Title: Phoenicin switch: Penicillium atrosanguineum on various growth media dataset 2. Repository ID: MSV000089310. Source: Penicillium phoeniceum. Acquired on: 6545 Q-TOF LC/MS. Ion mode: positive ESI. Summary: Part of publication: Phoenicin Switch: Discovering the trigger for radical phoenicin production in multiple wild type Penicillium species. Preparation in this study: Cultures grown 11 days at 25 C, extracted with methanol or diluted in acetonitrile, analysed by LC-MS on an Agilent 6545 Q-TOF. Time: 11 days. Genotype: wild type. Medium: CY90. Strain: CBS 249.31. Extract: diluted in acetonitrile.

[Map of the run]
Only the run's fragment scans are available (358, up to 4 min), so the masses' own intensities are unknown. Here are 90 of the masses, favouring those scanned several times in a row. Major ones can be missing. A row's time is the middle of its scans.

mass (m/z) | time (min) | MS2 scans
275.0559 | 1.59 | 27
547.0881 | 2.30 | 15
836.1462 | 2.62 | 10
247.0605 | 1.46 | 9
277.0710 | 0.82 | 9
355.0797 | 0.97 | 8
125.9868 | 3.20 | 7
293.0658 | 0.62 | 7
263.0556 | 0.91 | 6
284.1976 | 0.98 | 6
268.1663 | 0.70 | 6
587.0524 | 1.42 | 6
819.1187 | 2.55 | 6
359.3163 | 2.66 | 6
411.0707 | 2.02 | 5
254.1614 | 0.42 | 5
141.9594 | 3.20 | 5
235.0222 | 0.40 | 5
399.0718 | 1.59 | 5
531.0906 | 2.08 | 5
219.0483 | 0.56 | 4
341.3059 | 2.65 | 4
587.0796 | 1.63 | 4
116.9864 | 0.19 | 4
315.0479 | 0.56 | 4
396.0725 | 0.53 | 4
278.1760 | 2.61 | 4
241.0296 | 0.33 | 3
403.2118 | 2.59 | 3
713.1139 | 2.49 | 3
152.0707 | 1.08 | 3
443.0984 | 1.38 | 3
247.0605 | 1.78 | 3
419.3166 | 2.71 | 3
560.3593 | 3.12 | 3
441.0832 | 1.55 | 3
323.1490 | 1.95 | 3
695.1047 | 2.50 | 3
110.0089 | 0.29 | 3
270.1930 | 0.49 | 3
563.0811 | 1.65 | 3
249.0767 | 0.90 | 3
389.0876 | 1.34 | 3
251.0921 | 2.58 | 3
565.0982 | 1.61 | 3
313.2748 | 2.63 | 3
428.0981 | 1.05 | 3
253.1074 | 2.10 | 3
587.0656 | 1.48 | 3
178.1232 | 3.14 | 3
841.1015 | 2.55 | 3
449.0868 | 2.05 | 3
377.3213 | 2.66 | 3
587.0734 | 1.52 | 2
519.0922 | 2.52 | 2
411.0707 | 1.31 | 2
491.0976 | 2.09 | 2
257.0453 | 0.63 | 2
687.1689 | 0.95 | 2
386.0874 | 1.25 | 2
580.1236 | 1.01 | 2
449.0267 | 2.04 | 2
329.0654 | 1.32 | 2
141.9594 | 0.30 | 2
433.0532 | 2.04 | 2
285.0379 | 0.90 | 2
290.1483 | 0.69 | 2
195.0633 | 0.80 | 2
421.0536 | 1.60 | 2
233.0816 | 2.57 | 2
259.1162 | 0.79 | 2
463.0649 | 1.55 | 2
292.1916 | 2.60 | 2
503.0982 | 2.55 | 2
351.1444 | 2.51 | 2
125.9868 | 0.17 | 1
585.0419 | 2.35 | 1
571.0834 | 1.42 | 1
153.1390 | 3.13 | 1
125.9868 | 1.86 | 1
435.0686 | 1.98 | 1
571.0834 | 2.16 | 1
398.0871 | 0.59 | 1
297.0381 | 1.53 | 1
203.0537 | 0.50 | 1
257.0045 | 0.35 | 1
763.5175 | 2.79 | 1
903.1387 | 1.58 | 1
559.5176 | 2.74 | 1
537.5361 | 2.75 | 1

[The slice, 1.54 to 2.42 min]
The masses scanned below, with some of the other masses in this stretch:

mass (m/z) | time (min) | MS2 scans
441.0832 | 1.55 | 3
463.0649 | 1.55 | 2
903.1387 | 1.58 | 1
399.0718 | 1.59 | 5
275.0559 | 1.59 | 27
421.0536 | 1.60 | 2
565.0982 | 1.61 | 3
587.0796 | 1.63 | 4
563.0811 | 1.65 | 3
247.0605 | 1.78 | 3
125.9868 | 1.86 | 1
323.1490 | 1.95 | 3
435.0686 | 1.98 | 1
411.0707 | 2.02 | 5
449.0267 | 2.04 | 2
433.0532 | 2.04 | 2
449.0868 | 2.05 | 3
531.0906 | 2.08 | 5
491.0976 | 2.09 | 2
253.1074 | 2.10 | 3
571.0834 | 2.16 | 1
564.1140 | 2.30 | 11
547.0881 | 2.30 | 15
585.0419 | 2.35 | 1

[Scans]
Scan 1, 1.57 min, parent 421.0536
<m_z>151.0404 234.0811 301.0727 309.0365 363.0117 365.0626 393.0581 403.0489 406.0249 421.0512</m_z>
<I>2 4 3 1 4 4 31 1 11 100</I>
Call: Best ion formula, uncertain: C20H14NaO9+. This ion alone may not settle the call. (p = 0.76).
Peaks:
- 151.0404 C8H7O3+
- 301.0727 C16H13O6+
- 393.0581 C19H14NaO8+ loss of CO
- 421.0512 C20H14NaO9+ precursor

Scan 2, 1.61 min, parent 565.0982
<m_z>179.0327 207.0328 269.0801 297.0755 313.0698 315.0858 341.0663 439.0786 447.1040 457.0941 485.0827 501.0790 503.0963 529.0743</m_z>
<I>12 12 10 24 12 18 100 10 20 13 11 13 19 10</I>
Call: Best ion formula, uncertain: C28H21O13+. A better scan would help confirm this. (p = 0.77).
Peaks:
- 179.0327 C9H7O4+
- 269.0801 C16H13O4+
- 297.0755 C17H13O5+
- 313.0698 C17H13O6+
- 315.0858 C17H15O6+
- 341.0663 C18H13O7+
- 439.0786 C26H15O7+
- 447.1040 C25H19O8+
- 457.0941 C26H17O8+
- 485.0827 C27H17O9+ loss of CH4O4
- 501.0790 C27H17O10+ loss of CH2O2 + H2O
- 503.0963 C27H19O10+ loss of CH2O3
- 529.0743 C28H17O11+ loss of 2 H2O

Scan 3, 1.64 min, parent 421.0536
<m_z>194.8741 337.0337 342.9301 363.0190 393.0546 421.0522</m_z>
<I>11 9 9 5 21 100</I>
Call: Likely formula C20H14O9 ([M+Na]+, ion C20H14NaO9+). This ion alone may not settle the call. (p = 0.92).
Peaks:
- 393.0546 C19H14NaO8+ loss of CO
- 421.0522 C20H14NaO9+ precursor

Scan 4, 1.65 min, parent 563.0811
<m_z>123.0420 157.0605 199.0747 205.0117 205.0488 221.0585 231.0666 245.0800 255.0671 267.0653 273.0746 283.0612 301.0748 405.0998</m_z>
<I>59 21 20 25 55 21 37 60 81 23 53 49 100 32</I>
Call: Formula candidates: C28H19O13+ 0.33. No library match.

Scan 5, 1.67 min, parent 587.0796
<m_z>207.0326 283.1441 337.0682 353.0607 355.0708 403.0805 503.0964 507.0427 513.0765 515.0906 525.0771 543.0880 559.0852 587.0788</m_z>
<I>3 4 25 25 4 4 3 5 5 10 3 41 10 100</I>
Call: Best ion formula, uncertain: C28H20NaO13+. This ion alone may not settle the call. (p = 0.72).
Peaks:
- 513.0765 C26H18NaO10+ loss of C2H2O3
- 525.0771 C27H18NaO10+ loss of CH2O3
- 543.0880 C27H20NaO11+ loss of CO2
- 559.0852 C27H20NaO12+ loss of CO
- 587.0788 C28H20NaO13+ precursor

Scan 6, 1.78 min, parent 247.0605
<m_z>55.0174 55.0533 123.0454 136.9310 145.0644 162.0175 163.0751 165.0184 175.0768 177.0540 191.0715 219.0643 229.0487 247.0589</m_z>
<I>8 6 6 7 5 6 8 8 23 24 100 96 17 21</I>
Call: Likely formula C13H10O5 ([M+H]+, ion C13H11O5+). (p = 0.94).
Peaks:
- 55.0174 C3H3O+
- 123.0454 C7H7O2+
- 145.0644 C10H9O+
- 163.0751 C10H11O2+ loss of C3O3
- 165.0184 C8H5O4+ loss of C5H6O
- 175.0768 C11H11O2+ loss of C2O3
- 177.0540 C10H9O3+ loss of C3H2O2
- 191.0715 C11H11O3+ loss of C2O2
- 219.0643 C12H11O4+ loss of CO
- 229.0487 C13H9O4+ loss of H2O
- 247.0589 C13H11O5+ precursor
Candidates for C13H10O5 [M+H]+, with the chance of each:
- 6,7-dihydroxy-3,8-dimethylpyrano[4,3-b][1]benzofuran-1-one, Cc1cc2oc3c(O)c(O)c(C)cc3c2c(=O)o1, p=15%
- 7,8-dihydroxy-3,9-dimethylpyrano[4,3-b][1]benzofuran-1-one, Cc1cc2oc3cc(O)c(O)c(C)c3c2c(=O)o1, p=6%
- 8,9-dihydroxy-3,7-dimethylpyrano[4,3-b][1]benzofuran-1-one, Cc1cc2oc3cc(C)c(O)c(O)c3c2c(=O)o1, p=5%
- Citromycin, Cc1cc(=O)c2c(o1)-c1cc(O)c(O)cc1OC2, p=4%
- CC=Cc1cc2cc(C=O)c(O)c(O)c2c(=O)o1 (in silico), p=4%
- something else, p=66%

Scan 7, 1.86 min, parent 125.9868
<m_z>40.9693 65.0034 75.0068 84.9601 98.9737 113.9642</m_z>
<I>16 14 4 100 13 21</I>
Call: Reads as inorganic or metal-containing ion. A better scan would help confirm this. (p = 0.69)

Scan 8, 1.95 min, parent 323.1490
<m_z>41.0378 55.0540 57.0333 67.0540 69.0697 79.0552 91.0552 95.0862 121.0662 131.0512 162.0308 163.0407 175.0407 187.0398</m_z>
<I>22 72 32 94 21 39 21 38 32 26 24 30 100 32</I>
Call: Reads as metal adduct ion. (p = 0.61)

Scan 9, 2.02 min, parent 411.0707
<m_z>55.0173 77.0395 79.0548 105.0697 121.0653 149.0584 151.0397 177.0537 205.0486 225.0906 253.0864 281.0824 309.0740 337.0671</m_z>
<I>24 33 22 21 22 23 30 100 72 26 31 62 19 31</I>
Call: Likely formula C21H14O9 ([M+H]+, ion C21H15O9+). (p = 0.74).
Peaks:
- 55.0173 C3H3O+
- 77.0395 C6H5+
- 79.0548 C6H7+
- 149.0584 C9H9O2+
- 151.0397 C8H7O3+
- 177.0537 C10H9O3+
- 205.0486 C11H9O4+
- 281.0824 C17H13O4+
- 309.0740 C18H13O5+
- 337.0671 C19H13O6+ loss of C2H2O3

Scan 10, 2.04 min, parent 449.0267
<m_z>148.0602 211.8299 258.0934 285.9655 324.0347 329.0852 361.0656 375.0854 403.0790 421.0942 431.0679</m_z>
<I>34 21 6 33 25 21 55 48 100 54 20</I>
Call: Elutes with scan 9, and together they fit one molecule, C21H14O9, as [M+H]+ there and [M+K]+ here. The ion is then C21H14KO9+.

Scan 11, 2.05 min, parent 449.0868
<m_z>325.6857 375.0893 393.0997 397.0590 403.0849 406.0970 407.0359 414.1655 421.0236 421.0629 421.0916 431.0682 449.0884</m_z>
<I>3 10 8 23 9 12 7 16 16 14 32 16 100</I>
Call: Mass differences fit CO to 421.0916, C3H6 to 407.0359, C2H2O3 to 375.0893. No confident formula. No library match.

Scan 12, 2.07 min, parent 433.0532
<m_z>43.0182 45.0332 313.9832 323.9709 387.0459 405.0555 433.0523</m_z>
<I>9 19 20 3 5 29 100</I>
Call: Comes out with scan 9, and together they fit one molecule, C21H14O9, as [M+H]+ there and [M+Na]+ here. That would make the ion C21H14NaO9+.
Peaks:
- 43.0182 C2H3O+
- 45.0332 C2H5O+
- 387.0459 C20H12NaO7+ loss of CH2O2
- 405.0555 C20H14NaO8+ loss of CO
- 433.0523 C21H14NaO9+ precursor

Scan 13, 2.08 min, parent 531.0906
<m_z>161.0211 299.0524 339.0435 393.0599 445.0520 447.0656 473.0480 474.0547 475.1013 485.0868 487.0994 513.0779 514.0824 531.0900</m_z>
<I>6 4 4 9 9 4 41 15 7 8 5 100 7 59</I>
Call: Mass differences fit H2O to 513.0779. Formula candidates: C28H19O11+ 0.70; C20H23N2O13S+ 0.10. If C28H19O11+: assigned ions: 513.0779 C28H17O10+, 487.0994 C27H19O9+, 485.0868 C27H17O9+, 475.1013 C26H19O9+, 473.0480 C25H13O10+, 447.0656 C24H15O9+, 445.0520 C24H13O9+, 393.0599 C21H13O8+, 299.0524 C16H11O6+, 161.0211 C9H5O3+. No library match.

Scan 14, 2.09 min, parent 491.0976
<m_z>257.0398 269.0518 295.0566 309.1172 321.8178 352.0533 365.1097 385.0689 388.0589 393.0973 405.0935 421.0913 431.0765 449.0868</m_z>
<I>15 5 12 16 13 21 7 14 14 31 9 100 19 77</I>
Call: Mass differences fit C2H2O to 449.0868, C2H4O2 to 431.0765. No confident formula. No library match.

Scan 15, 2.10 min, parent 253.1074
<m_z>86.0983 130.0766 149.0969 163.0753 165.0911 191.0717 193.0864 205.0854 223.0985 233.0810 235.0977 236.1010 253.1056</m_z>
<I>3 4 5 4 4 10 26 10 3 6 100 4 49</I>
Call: Likely formula C13H16O5 ([M+H]+, ion C13H17O5+). (p = 0.96).
Peaks:
- 149.0969 C10H13O+
- 163.0753 C10H11O2+ loss of C3H6O3
- 165.0911 C10H13O2+ loss of C3H4O3
- 191.0717 C11H11O3+ loss of C2H6O2
- 193.0864 C11H13O3+ loss of C2H4O2
- 205.0854 C12H13O3+ loss of CH4O2
- 235.0977 C13H15O4+ loss of H2O
- 253.1056 C13H17O5+ precursor

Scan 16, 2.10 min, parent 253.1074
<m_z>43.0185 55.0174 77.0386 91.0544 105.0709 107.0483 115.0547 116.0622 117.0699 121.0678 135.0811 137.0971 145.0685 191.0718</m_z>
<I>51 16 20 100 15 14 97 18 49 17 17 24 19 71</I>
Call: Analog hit: 7,8-dihydroxy-3,5,7-trimethyl-8H-isochromen-6-one | CC1=CC2=C(C)C(=O)C(C)(O)C(O)C2=CO1 | [M+H]+ | delta +30.0106 | +CH2O. (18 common, 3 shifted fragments) Formula C13H16O5, [M+H]+. The scaffold is a hypothesis.
Peaks:
- 43.0185 C2H3O+
- 55.0174 C3H3O+
- 91.0544 C7H7+
- 105.0709 C8H9+
- 107.0483 C7H7O+
- 115.0547 C9H7+
- 117.0699 C9H9+
- 135.0811 C9H11O+
- 137.0971 C9H13O+
- 191.0718 C11H11O3+ loss of C2H6O2

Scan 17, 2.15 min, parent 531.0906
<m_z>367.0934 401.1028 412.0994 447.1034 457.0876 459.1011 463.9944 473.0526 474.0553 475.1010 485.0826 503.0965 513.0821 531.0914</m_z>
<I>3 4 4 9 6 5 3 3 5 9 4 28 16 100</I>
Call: Best ion formula, uncertain: C28H19O11+. (p = 0.59).
Peaks:
- 367.0934 C24H15O4+
- 401.1028 C24H17O6+
- 447.1034 C25H19O8+ loss of C3O3
- 457.0876 C26H17O8+ loss of C2H2O3
- 459.1011 C26H19O8+ loss of C2O3
- 473.0526 C25H13O10+ loss of C3H6O
- 475.1010 C26H19O9+ loss of C2O2
- 485.0826 C27H17O9+ loss of CH2O2
- 503.0965 C27H19O10+ loss of CO
- 513.0821 C28H17O10+ loss of H2O
- 531.0914 C28H19O11+ precursor

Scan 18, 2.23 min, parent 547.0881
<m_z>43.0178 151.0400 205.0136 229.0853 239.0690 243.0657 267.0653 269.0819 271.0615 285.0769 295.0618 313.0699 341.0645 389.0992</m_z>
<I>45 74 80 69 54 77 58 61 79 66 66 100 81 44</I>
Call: Likely formula C28H18O12 ([M+H]+, ion C28H19O12+). A better scan would help confirm this. (p = 0.92).
Peaks:
- 43.0178 C2H3O+
- 151.0400 C8H7O3+
- 239.0690 C15H11O3+
- 243.0657 C14H11O4+
- 267.0653 C16H11O4+
- 269.0819 C16H13O4+
- 271.0615 C15H11O5+
- 285.0769 C16H13O5+
- 313.0699 C17H13O6+
- 341.0645 C18H13O7+

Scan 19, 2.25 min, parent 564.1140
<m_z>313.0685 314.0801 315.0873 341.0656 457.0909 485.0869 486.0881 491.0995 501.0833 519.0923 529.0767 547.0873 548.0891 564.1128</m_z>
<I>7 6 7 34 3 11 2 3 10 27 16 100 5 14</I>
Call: Elutes with scan 18, and the two masses fit one molecule, C28H18O12, as [M+H]+ there and [M+NH4]+ here. The ion is then C28H22NO12+.
Peaks:
- 313.0685 C17H13O6+
- 314.0801 C20H12NO3+
- 315.0873 C17H15O6+
- 341.0656 C18H13O7+
- 485.0869 C27H17O9+ loss of CH5NO3
- 501.0833 C27H17O10+ loss of CH5NO2
- 519.0923 C27H19O11+ loss of CH3NO
- 529.0767 C28H17O11+ loss of H2O + NH3
- 547.0873 C28H19O12+ loss of NH3
- 564.1128 C28H22NO12+ precursor

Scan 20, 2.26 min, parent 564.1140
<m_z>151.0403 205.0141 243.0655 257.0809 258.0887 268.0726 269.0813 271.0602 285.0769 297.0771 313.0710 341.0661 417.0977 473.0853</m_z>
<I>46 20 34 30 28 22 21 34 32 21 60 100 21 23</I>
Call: Appears at about the same time as scan 18, and the two masses fit one molecule, C28H18O12, as [M+H]+ there and [M+NH4]+ here. That would make the ion C28H22NO12+.
Peaks:
- 151.0403 C8H7O3+
- 243.0655 C14H11O4+
- 257.0809 C15H13O4+
- 258.0887 C18H12NO+
- 269.0813 C16H13O4+
- 271.0602 C15H11O5+
- 285.0769 C16H13O5+
- 297.0771 C17H13O5+
- 313.0710 C17H13O6+
- 341.0661 C18H13O7+
- 417.0977 C24H17O7+
- 473.0853 C26H17O9+ loss of C2H5NO3

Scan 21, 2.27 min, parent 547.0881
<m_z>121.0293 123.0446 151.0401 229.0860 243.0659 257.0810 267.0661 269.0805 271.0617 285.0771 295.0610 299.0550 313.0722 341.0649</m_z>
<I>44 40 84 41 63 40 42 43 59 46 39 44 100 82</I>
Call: Likely formula C28H18O12 ([M+H]+, ion C28H19O12+). A better scan would help confirm this. (p = 0.92).
Peaks:
- 121.0293 C7H5O2+
- 123.0446 C7H7O2+
- 151.0401 C8H7O3+
- 243.0659 C14H11O4+
- 267.0661 C16H11O4+
- 269.0805 C16H13O4+
- 271.0617 C15H11O5+
- 285.0771 C16H13O5+
- 295.0610 C17H11O5+
- 299.0550 C16H11O6+
- 313.0722 C17H13O6+
- 341.0649 C18H13O7+

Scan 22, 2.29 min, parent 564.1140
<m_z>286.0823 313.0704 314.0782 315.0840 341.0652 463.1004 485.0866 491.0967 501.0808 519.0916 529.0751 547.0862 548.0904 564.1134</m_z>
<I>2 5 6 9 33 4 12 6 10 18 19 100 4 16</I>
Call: Elutes with scan 18, and the two masses fit one molecule, C28H18O12, as [M+H]+ there and [M+NH4]+ here. That would make the ion C28H22NO12+.
Peaks:
- 313.0704 C17H13O6+
- 314.0782 C20H12NO3+
- 315.0840 C17H15O6+
- 341.0652 C18H13O7+
- 485.0866 C27H17O9+ loss of CH5NO3
- 491.0967 C26H19O10+ loss of C2H3NO2
- 501.0808 C27H17O10+ loss of CH5NO2
- 519.0916 C27H19O11+ loss of CH3NO
- 529.0751 C28H17O11+ loss of H2O + NH3
- 547.0862 C28H19O12+ loss of NH3
- 564.1134 C28H22NO12+ precursor

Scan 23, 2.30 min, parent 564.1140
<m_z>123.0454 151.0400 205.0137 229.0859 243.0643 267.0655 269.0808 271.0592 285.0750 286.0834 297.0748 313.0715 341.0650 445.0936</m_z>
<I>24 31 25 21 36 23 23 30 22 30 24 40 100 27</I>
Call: Elutes with scan 18, and the two masses fit one molecule, C28H18O12, as [M+H]+ there and [M+NH4]+ here. That would make the ion C28H22NO12+.
Peaks:
- 123.0454 C7H7O2+
- 151.0400 C8H7O3+
- 229.0859 C14H13O3+
- 243.0643 C14H11O4+
- 267.0655 C16H11O4+
- 269.0808 C16H13O4+
- 271.0592 C15H11O5+
- 285.0750 C16H13O5+
- 286.0834 C19H12NO2+
- 297.0748 C17H13O5+
- 313.0715 C17H13O6+
- 341.0650 C18H13O7+
- 445.0936 C25H17O8+

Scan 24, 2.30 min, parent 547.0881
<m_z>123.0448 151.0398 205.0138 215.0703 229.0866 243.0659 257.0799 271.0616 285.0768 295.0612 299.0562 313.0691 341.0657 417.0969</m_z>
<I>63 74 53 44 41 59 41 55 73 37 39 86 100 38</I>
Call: Likely formula C28H18O12 ([M+H]+, ion C28H19O12+). A better scan would help confirm this. (p = 0.92).
Peaks:
- 123.0448 C7H7O2+
- 151.0398 C8H7O3+
- 215.0703 C13H11O3+
- 243.0659 C14H11O4+
- 271.0616 C15H11O5+
- 285.0768 C16H13O5+
- 295.0612 C17H11O5+
- 299.0562 C16H11O6+
- 313.0691 C17H13O6+
- 341.0657 C18H13O7+
- 417.0969 C24H17O7+

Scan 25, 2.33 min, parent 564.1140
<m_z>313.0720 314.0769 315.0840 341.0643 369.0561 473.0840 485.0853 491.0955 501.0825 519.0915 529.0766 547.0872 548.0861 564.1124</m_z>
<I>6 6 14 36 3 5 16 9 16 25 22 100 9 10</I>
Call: Appears at about the same time as scan 18, and the two masses fit one molecule, C28H18O12, as [M+H]+ there and [M+NH4]+ here. That would make the ion C28H22NO12+.
Peaks:
- 315.0840 C17H15O6+
- 341.0643 C18H13O7+
- 473.0840 C26H17O9+ loss of C2H5NO3
- 485.0853 C27H17O9+ loss of CH5NO3
- 491.0955 C26H19O10+ loss of C2H3NO2
- 501.0825 C27H17O10+ loss of CH5NO2
- 519.0915 C27H19O11+ loss of CH3NO
- 529.0766 C28H17O11+ loss of H2O + NH3
- 547.0872 C28H19O12+ loss of NH3
- 548.0861 C27H18NO12+ loss of CH4
- 564.1124 C28H22NO12+ precursor

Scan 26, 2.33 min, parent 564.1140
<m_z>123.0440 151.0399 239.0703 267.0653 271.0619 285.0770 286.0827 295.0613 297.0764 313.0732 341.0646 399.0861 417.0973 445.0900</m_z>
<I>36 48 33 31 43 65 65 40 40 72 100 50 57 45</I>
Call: Elutes with scan 18, and the two masses fit one molecule, C28H18O12, as [M+H]+ there and [M+NH4]+ here. The ion is then C28H22NO12+.
Peaks:
- 123.0440 C7H7O2+
- 151.0399 C8H7O3+
- 239.0703 C15H11O3+
- 267.0653 C16H11O4+
- 285.0770 C16H13O5+
- 295.0613 C17H11O5+
- 297.0764 C17H13O5+
- 341.0646 C18H13O7+
- 399.0861 C24H15O6+
- 417.0973 C24H17O7+
- 445.0900 C25H17O8+

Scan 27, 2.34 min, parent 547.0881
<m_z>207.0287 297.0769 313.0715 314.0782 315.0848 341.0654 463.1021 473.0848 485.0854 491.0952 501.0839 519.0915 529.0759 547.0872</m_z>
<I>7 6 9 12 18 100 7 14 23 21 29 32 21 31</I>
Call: Likely formula C28H18O12 ([M+H]+, ion C28H19O12+). (p = 0.96).
Peaks:
- 207.0287 C10H7O5+
- 297.0769 C17H13O5+
- 313.0715 C17H13O6+
- 341.0654 C18H13O7+
- 463.1021 C25H19O9+ loss of C3O3
- 473.0848 C26H17O9+ loss of C2H2O3
- 485.0854 C27H17O9+ loss of CH2O3
- 491.0952 C26H19O10+ loss of C2O2
- 501.0839 C27H17O10+ loss of CH2O2
- 519.0915 C27H19O11+ loss of CO
- 529.0759 C28H17O11+ loss of H2O
- 547.0872 C28H19O12+ precursor
Candidates for C28H18O12 [M+H]+, with the chance of each:
- CC1Cc2cc(O)c3c(c2C(=O)O1)C(=O)C(O)=C(C1=C(O)C(=O)c2c(c(O)cc4c2C(=O)OC(C)C4)C1=O)C3=O, p=21%
- Bisnorxanthomegnin, CC1Cc2cc3c(c(O)c2C(=O)O1)C(O)=C(C1=C(O)c2c(cc4c(c2O)C(=O)OC(C)C4)C(=O)C1=O)C(=O)C3=O, p=16%
- O=C1C=C(O)C(=C2C(=O)C(c3c(O)cc(O)c(-c4cc(O)cc(O)c4)c3O)=C2O)C(O)=C1c1cc(O)cc(O)c1, p=9%
- something else, p=54%

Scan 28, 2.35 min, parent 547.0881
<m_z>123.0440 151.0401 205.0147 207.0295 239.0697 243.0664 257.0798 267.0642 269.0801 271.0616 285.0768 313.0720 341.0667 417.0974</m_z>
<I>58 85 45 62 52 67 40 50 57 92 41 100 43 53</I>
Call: Likely formula C28H18O12 ([M+H]+, ion C28H19O12+). A better scan would help confirm this. (p = 0.92).
Peaks:
- 123.0440 C7H7O2+
- 151.0401 C8H7O3+
- 207.0295 C10H7O5+
- 239.0697 C15H11O3+
- 243.0664 C14H11O4+
- 267.0642 C16H11O4+
- 269.0801 C16H13O4+
- 271.0616 C15H11O5+
- 285.0768 C16H13O5+
- 313.0720 C17H13O6+
- 341.0667 C18H13O7+
- 417.0974 C24H17O7+

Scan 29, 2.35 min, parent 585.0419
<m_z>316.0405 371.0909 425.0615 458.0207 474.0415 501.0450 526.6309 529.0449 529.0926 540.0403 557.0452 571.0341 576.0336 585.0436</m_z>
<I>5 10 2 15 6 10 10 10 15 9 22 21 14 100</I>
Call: Appears at about the same time as scan 18, and the two masses fit one molecule, C28H18O12, as [M+H]+ there and [M+K]+ here. So this ion is probably C28H18KO12+.

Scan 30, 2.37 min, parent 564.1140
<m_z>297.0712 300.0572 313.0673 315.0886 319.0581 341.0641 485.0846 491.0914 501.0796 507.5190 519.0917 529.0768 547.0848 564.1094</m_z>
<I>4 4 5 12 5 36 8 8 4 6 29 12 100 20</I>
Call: Appears at about the same time as scan 18, and the two masses fit one molecule, C28H18O12, as [M+H]+ there and [M+NH4]+ here. That would make the ion C28H22NO12+.
Peaks:
- 313.0673 C17H13O6+
- 319.0581 C19H11O5+
- 341.0641 C18H13O7+
- 485.0846 C27H17O9+ loss of CH5NO3
- 491.0914 C26H19O10+ loss of C2H3NO2
- 501.0796 C27H17O10+ loss of CH5NO2
- 519.0917 C27H19O11+ loss of CH3NO
- 529.0768 C28H17O11+ loss of H2O + NH3
- 547.0848 C28H19O12+ loss of NH3
- 564.1094 C28H22NO12+ precursor

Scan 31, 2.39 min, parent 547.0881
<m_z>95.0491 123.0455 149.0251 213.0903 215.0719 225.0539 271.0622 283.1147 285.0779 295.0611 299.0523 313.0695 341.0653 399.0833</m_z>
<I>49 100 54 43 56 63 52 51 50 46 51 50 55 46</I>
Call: Likely formula C28H18O12 ([M+H]+, ion C28H19O12+). A better scan would help confirm this. (p = 0.92).
Peaks:
- 95.0491 C6H7O+
- 123.0455 C7H7O2+
- 215.0719 C13H11O3+
- 225.0539 C14H9O3+
- 295.0611 C17H11O5+
- 299.0523 C16H11O6+
- 313.0695 C17H13O6+
- 341.0653 C18H13O7+
- 399.0833 C24H15O6+

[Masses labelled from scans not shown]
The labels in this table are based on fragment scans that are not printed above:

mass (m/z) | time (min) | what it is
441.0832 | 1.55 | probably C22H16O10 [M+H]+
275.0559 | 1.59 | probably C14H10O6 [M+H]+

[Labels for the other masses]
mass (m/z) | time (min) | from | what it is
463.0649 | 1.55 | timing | probably [M+Na]+ of the molecule that gives 441.0832 (C22H16O10)
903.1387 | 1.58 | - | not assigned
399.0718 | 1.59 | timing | probably [M+H]+ of the molecule that gives 421.0536 (C20H14O9)
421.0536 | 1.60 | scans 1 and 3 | probably C20H14O9 [M+Na]+
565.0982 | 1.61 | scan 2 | tentatively C28H21O13+
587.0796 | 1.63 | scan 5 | tentatively C28H20NaO13+
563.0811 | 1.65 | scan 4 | not assigned
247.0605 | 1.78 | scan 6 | probably C13H10O5 [M+H]+
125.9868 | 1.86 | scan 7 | probably an inorganic or metal-containing ion
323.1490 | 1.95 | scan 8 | probably a metal adduct ion
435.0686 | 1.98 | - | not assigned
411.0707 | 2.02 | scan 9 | probably C21H14O9 [M+H]+
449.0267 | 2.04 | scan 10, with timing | probably [M+K]+ of the molecule that gives 411.0707 (C21H14O9)
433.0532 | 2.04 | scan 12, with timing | probably [M+Na]+ of the molecule that gives 411.0707 (C21H14O9)
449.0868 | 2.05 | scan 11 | not assigned
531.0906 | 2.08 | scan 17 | tentatively C28H19O11+
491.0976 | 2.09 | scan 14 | not assigned
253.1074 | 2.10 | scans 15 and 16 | probably C13H16O5 [M+H]+
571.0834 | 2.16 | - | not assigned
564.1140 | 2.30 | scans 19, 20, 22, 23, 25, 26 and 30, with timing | probably [M+NH4]+ of the molecule that gives 547.0881 (C28H18O12)
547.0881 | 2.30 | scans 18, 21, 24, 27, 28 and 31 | probably C28H18O12 [M+H]+
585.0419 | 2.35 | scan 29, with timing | probably [M+K]+ of the molecule that gives 547.0881 (C28H18O12)

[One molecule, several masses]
- At 1.55 min, 2 masses probably come from one molecule, C22H16O10: 441.0832 [M+H]+ and 463.0649 [M+Na]+.
- At 1.60 min, 2 masses probably come from one molecule, C20H14O9: 421.0536 [M+Na]+ and 399.0718 [M+H]+.
- At 2.02 min, 3 masses probably come from one molecule, C21H14O9: 411.0707 [M+H]+, 433.0532 [M+Na]+ and 449.0267 [M+K]+.
- At 2.30 min, 3 masses probably come from one molecule, C28H18O12: 547.0881 [M+H]+, 564.1140 [M+NH4]+ and 585.0419 [M+K]+.